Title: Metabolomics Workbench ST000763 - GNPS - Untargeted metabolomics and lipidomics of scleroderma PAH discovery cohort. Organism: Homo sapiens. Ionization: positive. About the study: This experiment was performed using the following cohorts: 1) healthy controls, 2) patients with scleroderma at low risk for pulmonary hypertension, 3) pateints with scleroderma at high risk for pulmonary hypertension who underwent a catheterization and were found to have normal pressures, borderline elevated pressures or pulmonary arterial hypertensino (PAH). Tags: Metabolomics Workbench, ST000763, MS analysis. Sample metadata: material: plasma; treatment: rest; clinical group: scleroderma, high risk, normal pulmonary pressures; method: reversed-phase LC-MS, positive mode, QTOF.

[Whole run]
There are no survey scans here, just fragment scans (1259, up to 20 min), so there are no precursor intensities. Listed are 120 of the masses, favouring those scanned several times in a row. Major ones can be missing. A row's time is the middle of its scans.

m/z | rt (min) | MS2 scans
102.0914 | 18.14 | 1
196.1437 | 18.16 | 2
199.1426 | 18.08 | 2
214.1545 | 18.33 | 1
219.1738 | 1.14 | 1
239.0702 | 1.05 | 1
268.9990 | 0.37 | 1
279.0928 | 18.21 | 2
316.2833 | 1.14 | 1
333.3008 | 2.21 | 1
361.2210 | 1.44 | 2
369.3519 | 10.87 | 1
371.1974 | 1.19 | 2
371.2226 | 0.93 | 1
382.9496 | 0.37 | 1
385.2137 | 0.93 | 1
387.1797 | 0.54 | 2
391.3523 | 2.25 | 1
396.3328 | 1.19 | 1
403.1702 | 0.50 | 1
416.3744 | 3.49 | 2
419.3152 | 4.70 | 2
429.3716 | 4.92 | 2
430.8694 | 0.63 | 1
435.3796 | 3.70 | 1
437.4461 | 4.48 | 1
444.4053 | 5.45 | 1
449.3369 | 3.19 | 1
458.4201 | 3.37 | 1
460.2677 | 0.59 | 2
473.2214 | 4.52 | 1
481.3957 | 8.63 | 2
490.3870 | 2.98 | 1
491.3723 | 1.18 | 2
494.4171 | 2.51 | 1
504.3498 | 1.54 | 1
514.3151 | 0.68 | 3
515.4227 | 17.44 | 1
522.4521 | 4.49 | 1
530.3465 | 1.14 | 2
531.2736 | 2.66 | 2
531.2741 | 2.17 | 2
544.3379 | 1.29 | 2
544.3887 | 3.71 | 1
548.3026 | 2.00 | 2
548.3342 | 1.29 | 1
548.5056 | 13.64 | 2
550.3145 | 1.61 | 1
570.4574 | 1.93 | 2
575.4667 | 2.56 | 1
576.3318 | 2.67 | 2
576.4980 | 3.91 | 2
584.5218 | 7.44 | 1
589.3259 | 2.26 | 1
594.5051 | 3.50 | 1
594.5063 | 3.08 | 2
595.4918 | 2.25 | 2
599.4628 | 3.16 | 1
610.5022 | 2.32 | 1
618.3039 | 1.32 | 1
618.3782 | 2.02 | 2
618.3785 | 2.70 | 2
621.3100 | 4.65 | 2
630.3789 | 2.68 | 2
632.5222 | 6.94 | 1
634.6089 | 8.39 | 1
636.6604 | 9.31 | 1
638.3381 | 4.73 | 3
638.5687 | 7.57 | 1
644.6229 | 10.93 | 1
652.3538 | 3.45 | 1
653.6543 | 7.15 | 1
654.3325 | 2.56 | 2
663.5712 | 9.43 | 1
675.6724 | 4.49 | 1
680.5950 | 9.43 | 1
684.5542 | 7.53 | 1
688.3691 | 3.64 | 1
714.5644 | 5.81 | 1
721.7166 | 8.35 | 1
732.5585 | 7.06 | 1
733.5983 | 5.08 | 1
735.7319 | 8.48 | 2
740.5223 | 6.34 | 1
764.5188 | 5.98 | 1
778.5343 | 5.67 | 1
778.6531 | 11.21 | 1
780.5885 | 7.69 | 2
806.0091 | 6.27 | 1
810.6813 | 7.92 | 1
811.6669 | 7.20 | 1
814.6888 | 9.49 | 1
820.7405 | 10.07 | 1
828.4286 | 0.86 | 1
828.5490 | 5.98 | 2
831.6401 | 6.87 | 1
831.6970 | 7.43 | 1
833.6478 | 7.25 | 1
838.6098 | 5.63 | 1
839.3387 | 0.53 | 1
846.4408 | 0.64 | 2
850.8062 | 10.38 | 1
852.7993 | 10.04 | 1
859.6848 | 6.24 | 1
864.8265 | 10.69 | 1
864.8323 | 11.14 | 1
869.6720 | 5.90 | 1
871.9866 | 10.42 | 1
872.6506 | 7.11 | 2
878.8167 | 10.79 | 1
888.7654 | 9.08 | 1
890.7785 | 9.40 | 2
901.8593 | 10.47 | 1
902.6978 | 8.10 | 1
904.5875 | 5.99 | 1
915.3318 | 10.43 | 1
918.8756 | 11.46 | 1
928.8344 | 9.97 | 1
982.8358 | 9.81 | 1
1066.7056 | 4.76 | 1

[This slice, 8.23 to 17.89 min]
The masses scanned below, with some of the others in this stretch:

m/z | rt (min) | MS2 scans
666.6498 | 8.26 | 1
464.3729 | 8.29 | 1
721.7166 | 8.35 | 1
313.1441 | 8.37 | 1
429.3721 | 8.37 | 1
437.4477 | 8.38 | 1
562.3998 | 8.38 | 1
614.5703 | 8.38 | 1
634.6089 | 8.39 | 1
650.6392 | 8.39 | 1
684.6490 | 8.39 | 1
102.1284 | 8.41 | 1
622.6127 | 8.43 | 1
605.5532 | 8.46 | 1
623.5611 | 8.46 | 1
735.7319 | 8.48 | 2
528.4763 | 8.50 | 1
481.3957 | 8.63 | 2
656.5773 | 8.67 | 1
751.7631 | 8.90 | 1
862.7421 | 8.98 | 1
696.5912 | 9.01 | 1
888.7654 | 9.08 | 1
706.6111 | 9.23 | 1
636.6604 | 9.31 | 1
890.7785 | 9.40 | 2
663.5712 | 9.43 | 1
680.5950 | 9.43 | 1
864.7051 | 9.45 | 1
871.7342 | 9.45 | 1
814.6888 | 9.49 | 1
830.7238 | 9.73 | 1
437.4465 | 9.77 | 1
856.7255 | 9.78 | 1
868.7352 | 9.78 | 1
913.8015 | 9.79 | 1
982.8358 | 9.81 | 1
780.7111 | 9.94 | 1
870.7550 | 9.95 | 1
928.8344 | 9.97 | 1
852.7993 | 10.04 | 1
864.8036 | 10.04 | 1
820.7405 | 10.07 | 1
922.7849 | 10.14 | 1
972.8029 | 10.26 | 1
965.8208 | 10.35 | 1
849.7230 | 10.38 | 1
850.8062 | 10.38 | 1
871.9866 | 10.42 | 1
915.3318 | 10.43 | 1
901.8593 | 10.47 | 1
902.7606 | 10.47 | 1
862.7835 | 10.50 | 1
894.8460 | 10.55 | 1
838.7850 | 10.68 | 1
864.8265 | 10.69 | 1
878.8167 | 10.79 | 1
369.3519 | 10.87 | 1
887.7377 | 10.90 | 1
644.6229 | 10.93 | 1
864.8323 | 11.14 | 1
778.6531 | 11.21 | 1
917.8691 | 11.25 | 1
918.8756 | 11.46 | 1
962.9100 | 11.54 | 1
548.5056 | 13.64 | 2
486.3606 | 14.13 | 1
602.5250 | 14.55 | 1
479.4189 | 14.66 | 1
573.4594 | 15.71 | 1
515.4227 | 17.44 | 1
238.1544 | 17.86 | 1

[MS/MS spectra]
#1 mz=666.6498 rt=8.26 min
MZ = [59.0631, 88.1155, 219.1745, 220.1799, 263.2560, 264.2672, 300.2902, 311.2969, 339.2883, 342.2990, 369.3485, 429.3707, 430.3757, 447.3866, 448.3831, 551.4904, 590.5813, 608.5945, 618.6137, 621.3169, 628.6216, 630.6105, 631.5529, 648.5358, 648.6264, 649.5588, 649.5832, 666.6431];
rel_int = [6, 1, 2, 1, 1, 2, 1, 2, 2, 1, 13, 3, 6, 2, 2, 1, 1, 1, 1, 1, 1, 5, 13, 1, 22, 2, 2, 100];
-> Likely inorganic or metal-containing ion. This scan alone may not settle the call. Confidence 0.77.

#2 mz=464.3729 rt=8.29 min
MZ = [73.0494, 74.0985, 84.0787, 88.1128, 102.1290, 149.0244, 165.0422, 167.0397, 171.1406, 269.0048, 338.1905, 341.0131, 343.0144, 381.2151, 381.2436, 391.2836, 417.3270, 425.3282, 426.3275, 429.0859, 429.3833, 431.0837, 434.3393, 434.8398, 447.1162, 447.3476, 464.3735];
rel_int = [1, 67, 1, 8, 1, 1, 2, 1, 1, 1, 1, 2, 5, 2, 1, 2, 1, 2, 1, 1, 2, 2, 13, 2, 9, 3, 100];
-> Ion formula probably C28H50NO4+. This scan alone may not settle the call.

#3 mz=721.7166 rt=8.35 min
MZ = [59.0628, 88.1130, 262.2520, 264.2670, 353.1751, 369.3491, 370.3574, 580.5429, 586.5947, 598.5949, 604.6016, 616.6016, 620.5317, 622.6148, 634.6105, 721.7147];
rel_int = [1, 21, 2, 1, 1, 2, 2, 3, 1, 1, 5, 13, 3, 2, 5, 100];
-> Fragments with one fitting formula: 88.1130 C5H14N+. Formula candidates: C46H93N2O3+, score 0.18.

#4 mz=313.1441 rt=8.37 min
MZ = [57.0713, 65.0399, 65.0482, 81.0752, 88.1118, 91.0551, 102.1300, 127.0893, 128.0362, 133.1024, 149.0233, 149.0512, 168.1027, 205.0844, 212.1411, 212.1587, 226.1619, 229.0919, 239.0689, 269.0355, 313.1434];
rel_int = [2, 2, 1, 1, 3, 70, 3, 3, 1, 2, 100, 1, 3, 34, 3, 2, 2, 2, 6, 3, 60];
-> [M+H]+ of C19H20O4; probably Benzyl butyl phthalate, CCCCOC(=O)c1ccccc1C(=O)OCc1ccccc1 or a near isomer. Confidence 0.80. Class: Benzene and substituted derivatives.
Peak assignments:
313.1434 precursor
239.0689 C15H11O3+ (loss of C4H10O)
149.0233 C8H5O3+
91.0551 C7H7+
Chance of each structure for C19H20O4 [M+H]+:
Benzyl butyl phthalate, CCCCOC(=O)c1ccccc1C(=O)OCc1ccccc1: 45%
not listed: 55%

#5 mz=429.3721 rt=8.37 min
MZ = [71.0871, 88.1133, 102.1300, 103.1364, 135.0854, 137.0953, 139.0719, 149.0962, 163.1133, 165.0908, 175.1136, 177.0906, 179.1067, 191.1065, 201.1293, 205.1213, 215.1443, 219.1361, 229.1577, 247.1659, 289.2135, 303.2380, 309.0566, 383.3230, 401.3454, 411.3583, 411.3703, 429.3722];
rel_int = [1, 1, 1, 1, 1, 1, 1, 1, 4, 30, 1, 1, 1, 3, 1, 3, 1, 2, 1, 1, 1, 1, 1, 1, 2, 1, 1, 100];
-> Ion formula C29H49O2+; adduct and structure open. This scan alone may not settle the call. Confidence 0.96.
Peak assignments:
429.3722 precursor
205.1213 C13H17O2+
191.1065 C12H15O2+
177.0906 C11H13O2+
165.0908 C10H13O2+
149.0962 C10H13O+

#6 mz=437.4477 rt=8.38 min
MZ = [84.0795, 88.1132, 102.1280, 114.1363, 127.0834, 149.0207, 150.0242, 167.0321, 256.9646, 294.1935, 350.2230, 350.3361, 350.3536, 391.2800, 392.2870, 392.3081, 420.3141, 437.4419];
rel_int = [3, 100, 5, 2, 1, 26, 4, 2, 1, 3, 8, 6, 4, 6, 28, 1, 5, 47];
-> Fragments with one fitting formula: 88.1132 C5H14N+. Formula candidates: C28H57N2O+, score 0.13.

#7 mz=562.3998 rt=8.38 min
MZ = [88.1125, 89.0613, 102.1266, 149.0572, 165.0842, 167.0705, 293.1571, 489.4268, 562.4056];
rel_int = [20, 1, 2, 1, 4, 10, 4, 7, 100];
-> Fragments with one fitting formula: 102.1266 C6H16N+, 88.1125 C5H14N+.

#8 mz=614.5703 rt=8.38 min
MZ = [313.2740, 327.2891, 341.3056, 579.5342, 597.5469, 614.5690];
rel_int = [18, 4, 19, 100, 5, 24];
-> Likely formula C37H72O5 ([M+NH4]+, ion C37H76NO5+). Confidence 0.90. Class: Glycerolipids.
Peak assignments:
614.5690 precursor
597.5469 C37H73O5+ (loss of NH3)
579.5342 C37H71O4+ (loss of H2O + NH3)
341.3056 C21H41O3+
327.2891 C20H39O3+
313.2740 C19H37O3+

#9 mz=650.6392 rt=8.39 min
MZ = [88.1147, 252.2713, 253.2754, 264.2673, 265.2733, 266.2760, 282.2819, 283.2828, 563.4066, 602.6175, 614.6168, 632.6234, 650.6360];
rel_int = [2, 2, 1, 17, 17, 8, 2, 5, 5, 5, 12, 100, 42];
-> Ion formula probably C42H84NO3+. This scan alone may not settle the call.

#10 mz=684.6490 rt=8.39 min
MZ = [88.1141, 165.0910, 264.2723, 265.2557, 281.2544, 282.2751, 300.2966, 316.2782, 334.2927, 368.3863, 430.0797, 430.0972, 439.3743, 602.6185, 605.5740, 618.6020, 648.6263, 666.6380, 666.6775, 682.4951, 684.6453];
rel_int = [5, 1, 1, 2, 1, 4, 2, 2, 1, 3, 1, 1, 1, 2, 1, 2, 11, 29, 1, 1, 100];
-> Tentatively the lipid Cer 42:0;O4 (C42H85NO5, [M+H]+). This scan alone may not settle the call. Confidence 0.53.
Peak assignments:
684.6453 precursor
666.6380 C42H84NO4+ (loss of H2O)
648.6263 C42H82NO3+ (loss of 2 H2O)
368.3863 C24H50NO+
165.0910 C10H13O2+

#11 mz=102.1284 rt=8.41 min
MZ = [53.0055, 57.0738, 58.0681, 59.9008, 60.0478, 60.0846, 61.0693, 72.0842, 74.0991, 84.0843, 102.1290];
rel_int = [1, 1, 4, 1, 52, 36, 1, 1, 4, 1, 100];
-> Ion formula probably C6H16N+.

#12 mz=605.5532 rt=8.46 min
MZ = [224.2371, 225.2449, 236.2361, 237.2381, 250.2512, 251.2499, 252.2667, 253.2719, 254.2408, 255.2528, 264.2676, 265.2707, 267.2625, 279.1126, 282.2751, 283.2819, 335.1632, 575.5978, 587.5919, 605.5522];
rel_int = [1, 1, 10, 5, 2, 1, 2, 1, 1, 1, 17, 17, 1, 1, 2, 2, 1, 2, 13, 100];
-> Ion formula probably C39H73O4+. This ion alone may not settle the call.

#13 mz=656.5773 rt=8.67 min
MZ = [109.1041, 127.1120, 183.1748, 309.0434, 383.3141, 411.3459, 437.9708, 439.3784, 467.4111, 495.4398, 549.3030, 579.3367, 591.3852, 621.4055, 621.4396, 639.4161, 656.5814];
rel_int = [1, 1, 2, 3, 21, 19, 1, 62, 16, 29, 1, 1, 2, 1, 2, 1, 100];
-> Ion formula probably C39H78NO6+.
Peak assignments:
656.5814 precursor
495.4398 C31H59O4+
467.4111 C29H55O4+
439.3784 C27H51O4+
411.3459 C25H47O4+
383.3141 C23H43O4+

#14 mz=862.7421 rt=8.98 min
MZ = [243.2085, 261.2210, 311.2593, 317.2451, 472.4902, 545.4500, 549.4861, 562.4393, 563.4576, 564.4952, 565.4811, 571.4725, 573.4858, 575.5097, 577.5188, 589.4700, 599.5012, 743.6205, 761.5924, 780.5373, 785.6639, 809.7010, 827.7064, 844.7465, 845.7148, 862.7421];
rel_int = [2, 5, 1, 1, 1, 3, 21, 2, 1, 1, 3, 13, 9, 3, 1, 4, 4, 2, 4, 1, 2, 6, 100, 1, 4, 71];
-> Likely formula C53H96O7 ([M+NH4]+, ion C53H100NO7+). Confidence 0.92.
Peak assignments:
862.7421 precursor
827.7064 C53H95O6+ (loss of H2O + NH3)
809.7010 C53H93O5+ (loss of 2 H2O + NH3)
573.4858 C37H65O4+
549.4861 C35H65O4+
261.2210 C18H29O+

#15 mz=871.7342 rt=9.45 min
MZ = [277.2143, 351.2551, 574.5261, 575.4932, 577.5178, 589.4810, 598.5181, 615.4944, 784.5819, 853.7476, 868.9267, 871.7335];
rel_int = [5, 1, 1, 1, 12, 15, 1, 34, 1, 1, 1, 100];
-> Ion formula probably C55H99O7+.
Peak assignments:
871.7335 precursor
615.4944 C39H67O5+
589.4810 C37H65O5+
577.5178 C37H69O4+
277.2143 C18H29O2+

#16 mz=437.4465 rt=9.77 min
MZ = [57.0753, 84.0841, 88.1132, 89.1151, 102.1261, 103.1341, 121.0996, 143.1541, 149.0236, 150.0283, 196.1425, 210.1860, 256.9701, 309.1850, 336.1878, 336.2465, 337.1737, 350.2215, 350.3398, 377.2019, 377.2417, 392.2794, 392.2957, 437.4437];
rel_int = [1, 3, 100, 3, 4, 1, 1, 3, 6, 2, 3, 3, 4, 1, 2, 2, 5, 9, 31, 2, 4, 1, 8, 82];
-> Fragments with one fitting formula: 88.1132 C5H14N+. Formula candidates: C28H57N2O+, score 0.33.

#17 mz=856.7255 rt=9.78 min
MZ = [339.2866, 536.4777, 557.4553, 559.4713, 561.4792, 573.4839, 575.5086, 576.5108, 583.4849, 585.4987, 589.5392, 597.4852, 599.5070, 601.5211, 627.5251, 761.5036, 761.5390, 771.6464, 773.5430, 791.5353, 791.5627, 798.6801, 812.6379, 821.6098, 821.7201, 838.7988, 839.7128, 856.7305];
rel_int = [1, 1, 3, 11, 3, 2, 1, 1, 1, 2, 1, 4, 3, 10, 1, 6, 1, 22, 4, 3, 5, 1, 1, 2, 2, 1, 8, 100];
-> Ion formula probably C54H96NO6+.

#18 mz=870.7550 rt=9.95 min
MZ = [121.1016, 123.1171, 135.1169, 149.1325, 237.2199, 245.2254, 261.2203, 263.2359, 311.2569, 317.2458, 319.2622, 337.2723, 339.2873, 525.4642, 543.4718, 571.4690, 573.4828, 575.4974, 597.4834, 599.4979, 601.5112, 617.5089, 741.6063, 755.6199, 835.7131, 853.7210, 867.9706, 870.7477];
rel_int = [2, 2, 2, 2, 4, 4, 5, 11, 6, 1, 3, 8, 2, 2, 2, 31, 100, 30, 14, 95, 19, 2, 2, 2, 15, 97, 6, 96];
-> Ion formula C55H100NO6+; adduct and structure open.

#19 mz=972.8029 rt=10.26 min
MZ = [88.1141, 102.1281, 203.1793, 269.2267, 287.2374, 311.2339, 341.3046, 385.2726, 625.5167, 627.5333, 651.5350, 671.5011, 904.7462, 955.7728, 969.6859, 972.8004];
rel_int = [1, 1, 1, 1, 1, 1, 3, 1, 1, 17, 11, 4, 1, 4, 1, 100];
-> Lipid: TG 60:10 (C63H102O6, [M+NH4]+). Sum composition; the individual chains are not resolved.
Peak assignments:
972.8004 precursor
955.7728 C63H103O6+ (loss of NH3)
671.5011 C45H67O4+
651.5350 C43H71O4+
627.5333 C41H71O4+
625.5167 C41H69O4+
341.3046 C21H41O3+
287.2374 C20H31O+
269.2267 C20H29+
203.1793 C15H23+
102.1281 C6H16N+

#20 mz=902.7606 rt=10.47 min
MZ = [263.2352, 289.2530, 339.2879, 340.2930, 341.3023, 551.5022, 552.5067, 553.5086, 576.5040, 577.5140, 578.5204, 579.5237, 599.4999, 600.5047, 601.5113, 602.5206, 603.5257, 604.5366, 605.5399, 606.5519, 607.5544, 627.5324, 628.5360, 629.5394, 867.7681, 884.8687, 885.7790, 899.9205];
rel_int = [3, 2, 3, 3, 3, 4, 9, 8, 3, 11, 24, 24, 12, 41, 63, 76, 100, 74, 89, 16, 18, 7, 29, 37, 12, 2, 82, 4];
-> Ion formula probably C54H105KNO6+. This ion alone may not settle the call.

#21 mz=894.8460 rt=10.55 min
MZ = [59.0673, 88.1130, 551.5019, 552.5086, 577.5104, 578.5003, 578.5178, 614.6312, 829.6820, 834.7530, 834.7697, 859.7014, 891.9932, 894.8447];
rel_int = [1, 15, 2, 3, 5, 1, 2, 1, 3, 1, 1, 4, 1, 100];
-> Ion formula C56H112NO6+; adduct and structure open. Confidence 0.97. Class: Glycerolipids.
Peak assignments:
894.8447 precursor
551.5019 C35H67O4+

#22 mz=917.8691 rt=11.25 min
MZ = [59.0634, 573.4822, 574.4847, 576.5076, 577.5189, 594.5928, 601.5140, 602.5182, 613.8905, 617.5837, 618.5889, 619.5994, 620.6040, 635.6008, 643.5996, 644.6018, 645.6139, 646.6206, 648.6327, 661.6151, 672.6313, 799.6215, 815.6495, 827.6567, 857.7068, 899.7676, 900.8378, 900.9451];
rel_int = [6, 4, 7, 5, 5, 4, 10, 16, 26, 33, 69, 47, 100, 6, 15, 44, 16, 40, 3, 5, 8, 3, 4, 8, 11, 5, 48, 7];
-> Ion formula probably C59H114NO5+. The selected precursor is its M+1 isotope peak.

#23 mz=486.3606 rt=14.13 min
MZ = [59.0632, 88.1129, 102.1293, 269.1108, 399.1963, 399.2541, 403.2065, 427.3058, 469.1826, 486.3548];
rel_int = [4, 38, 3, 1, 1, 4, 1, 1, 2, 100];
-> Fragments with one fitting formula: 88.1129 C5H14N+. Formula candidates: C27H52NO4S+, score 0.37.

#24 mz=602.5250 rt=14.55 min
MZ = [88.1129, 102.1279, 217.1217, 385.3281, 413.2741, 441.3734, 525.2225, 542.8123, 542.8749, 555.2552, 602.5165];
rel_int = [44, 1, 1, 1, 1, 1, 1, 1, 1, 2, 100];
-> Fragments with one fitting formula: 88.1129 C5H14N+. Formula candidates: C37H68N3O3+, score 0.36.

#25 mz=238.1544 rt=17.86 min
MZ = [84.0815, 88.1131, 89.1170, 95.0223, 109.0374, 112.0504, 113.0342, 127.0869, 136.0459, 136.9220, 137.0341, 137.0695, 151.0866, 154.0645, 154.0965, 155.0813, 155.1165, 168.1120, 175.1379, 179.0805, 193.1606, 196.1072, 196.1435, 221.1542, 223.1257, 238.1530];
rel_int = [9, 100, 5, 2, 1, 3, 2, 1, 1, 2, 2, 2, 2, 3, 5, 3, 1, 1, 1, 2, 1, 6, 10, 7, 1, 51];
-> Ion formula C12H20N3O2+; adduct and structure open. This ion alone may not settle the call. Confidence 0.91.
Peak assignments:
238.1530 precursor
196.1435 C10H18N3O+ (loss of C2H2O)
196.1072 C9H14N3O2+ (loss of C3H6)
154.0965 C7H12N3O+ (loss of C5H8O)
88.1131 C5H14N+
84.0815 C5H10N+

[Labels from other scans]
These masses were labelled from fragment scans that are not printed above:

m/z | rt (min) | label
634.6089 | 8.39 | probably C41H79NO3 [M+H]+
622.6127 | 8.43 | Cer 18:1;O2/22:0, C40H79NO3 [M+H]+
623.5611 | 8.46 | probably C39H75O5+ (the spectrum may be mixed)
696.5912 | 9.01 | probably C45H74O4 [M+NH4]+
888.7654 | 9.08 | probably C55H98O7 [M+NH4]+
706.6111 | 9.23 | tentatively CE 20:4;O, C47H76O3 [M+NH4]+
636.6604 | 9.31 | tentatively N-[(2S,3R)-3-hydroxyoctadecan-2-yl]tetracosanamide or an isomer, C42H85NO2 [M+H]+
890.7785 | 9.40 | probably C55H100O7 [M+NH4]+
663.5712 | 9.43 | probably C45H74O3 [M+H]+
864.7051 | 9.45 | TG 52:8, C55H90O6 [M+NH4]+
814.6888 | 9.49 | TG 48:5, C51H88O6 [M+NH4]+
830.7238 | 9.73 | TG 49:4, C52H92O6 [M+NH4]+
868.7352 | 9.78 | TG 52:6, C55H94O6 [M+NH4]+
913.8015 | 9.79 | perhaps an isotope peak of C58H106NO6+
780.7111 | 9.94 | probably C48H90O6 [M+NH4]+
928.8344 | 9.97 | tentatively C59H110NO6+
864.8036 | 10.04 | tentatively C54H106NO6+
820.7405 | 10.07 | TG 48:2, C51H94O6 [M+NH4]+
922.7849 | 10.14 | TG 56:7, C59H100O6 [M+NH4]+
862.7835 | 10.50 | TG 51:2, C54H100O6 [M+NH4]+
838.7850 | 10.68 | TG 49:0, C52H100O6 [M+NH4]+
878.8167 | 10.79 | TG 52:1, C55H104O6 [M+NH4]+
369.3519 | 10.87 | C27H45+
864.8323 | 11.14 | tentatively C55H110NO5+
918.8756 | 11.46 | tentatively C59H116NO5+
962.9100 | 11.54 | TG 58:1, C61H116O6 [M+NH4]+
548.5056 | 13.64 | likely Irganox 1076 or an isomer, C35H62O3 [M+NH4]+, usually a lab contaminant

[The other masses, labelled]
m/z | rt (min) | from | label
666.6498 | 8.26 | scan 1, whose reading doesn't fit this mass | no label
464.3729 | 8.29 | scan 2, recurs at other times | tentatively C28H50NO4+ (perhaps background, or a peak's tail)
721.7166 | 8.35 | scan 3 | no label
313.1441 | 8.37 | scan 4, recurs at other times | likely Benzyl butyl phthalate or an isomer, C19H20O4 [M+H]+, usually a lab contaminant (perhaps background, or a peak's tail)
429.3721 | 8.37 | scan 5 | probably C29H49O2+
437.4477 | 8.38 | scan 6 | no label
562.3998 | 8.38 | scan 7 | no label
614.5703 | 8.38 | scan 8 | probably C37H72O5 [M+NH4]+
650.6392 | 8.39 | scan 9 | tentatively C42H84NO3+
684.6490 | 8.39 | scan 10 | tentatively Cer 42:0;O4, C42H85NO5 [M+H]+
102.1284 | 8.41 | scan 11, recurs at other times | tentatively C6H16N+ (perhaps background, or a peak's tail)
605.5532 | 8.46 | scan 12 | tentatively C39H73O4+
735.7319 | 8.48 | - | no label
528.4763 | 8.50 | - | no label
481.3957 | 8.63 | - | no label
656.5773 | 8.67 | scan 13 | tentatively C39H78NO6+
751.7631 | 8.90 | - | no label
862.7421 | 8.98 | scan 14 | probably C53H96O7 [M+NH4]+
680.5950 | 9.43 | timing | probably [M+NH4]+ of the molecule that gives 663.5712 (C45H74O3)
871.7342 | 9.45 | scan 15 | tentatively C55H99O7+
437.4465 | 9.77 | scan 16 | no label
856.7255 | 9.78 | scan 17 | perhaps an isotope peak of C54H96NO6+
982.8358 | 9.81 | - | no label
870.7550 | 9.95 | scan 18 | probably C55H100NO6+
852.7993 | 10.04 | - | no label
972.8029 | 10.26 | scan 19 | TG 60:10, C63H102O6 [M+NH4]+
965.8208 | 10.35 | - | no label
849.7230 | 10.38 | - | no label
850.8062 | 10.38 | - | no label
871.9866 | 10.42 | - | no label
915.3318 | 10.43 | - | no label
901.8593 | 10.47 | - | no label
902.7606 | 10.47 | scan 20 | tentatively C54H105KNO6+
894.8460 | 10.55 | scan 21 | C56H112NO6+
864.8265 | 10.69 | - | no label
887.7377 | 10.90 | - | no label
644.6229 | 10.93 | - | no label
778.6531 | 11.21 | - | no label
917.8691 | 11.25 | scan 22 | perhaps an isotope peak of C59H114NO5+
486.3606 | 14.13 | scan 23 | no label
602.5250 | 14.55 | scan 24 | no label
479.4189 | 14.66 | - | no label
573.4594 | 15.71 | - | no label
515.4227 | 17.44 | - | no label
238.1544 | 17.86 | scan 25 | probably C12H20N3O2+

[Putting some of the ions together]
- At 9.43 min, 2 masses probably come from one molecule, C45H74O3: 663.5712 [M+H]+ and 680.5950 [M+NH4]+.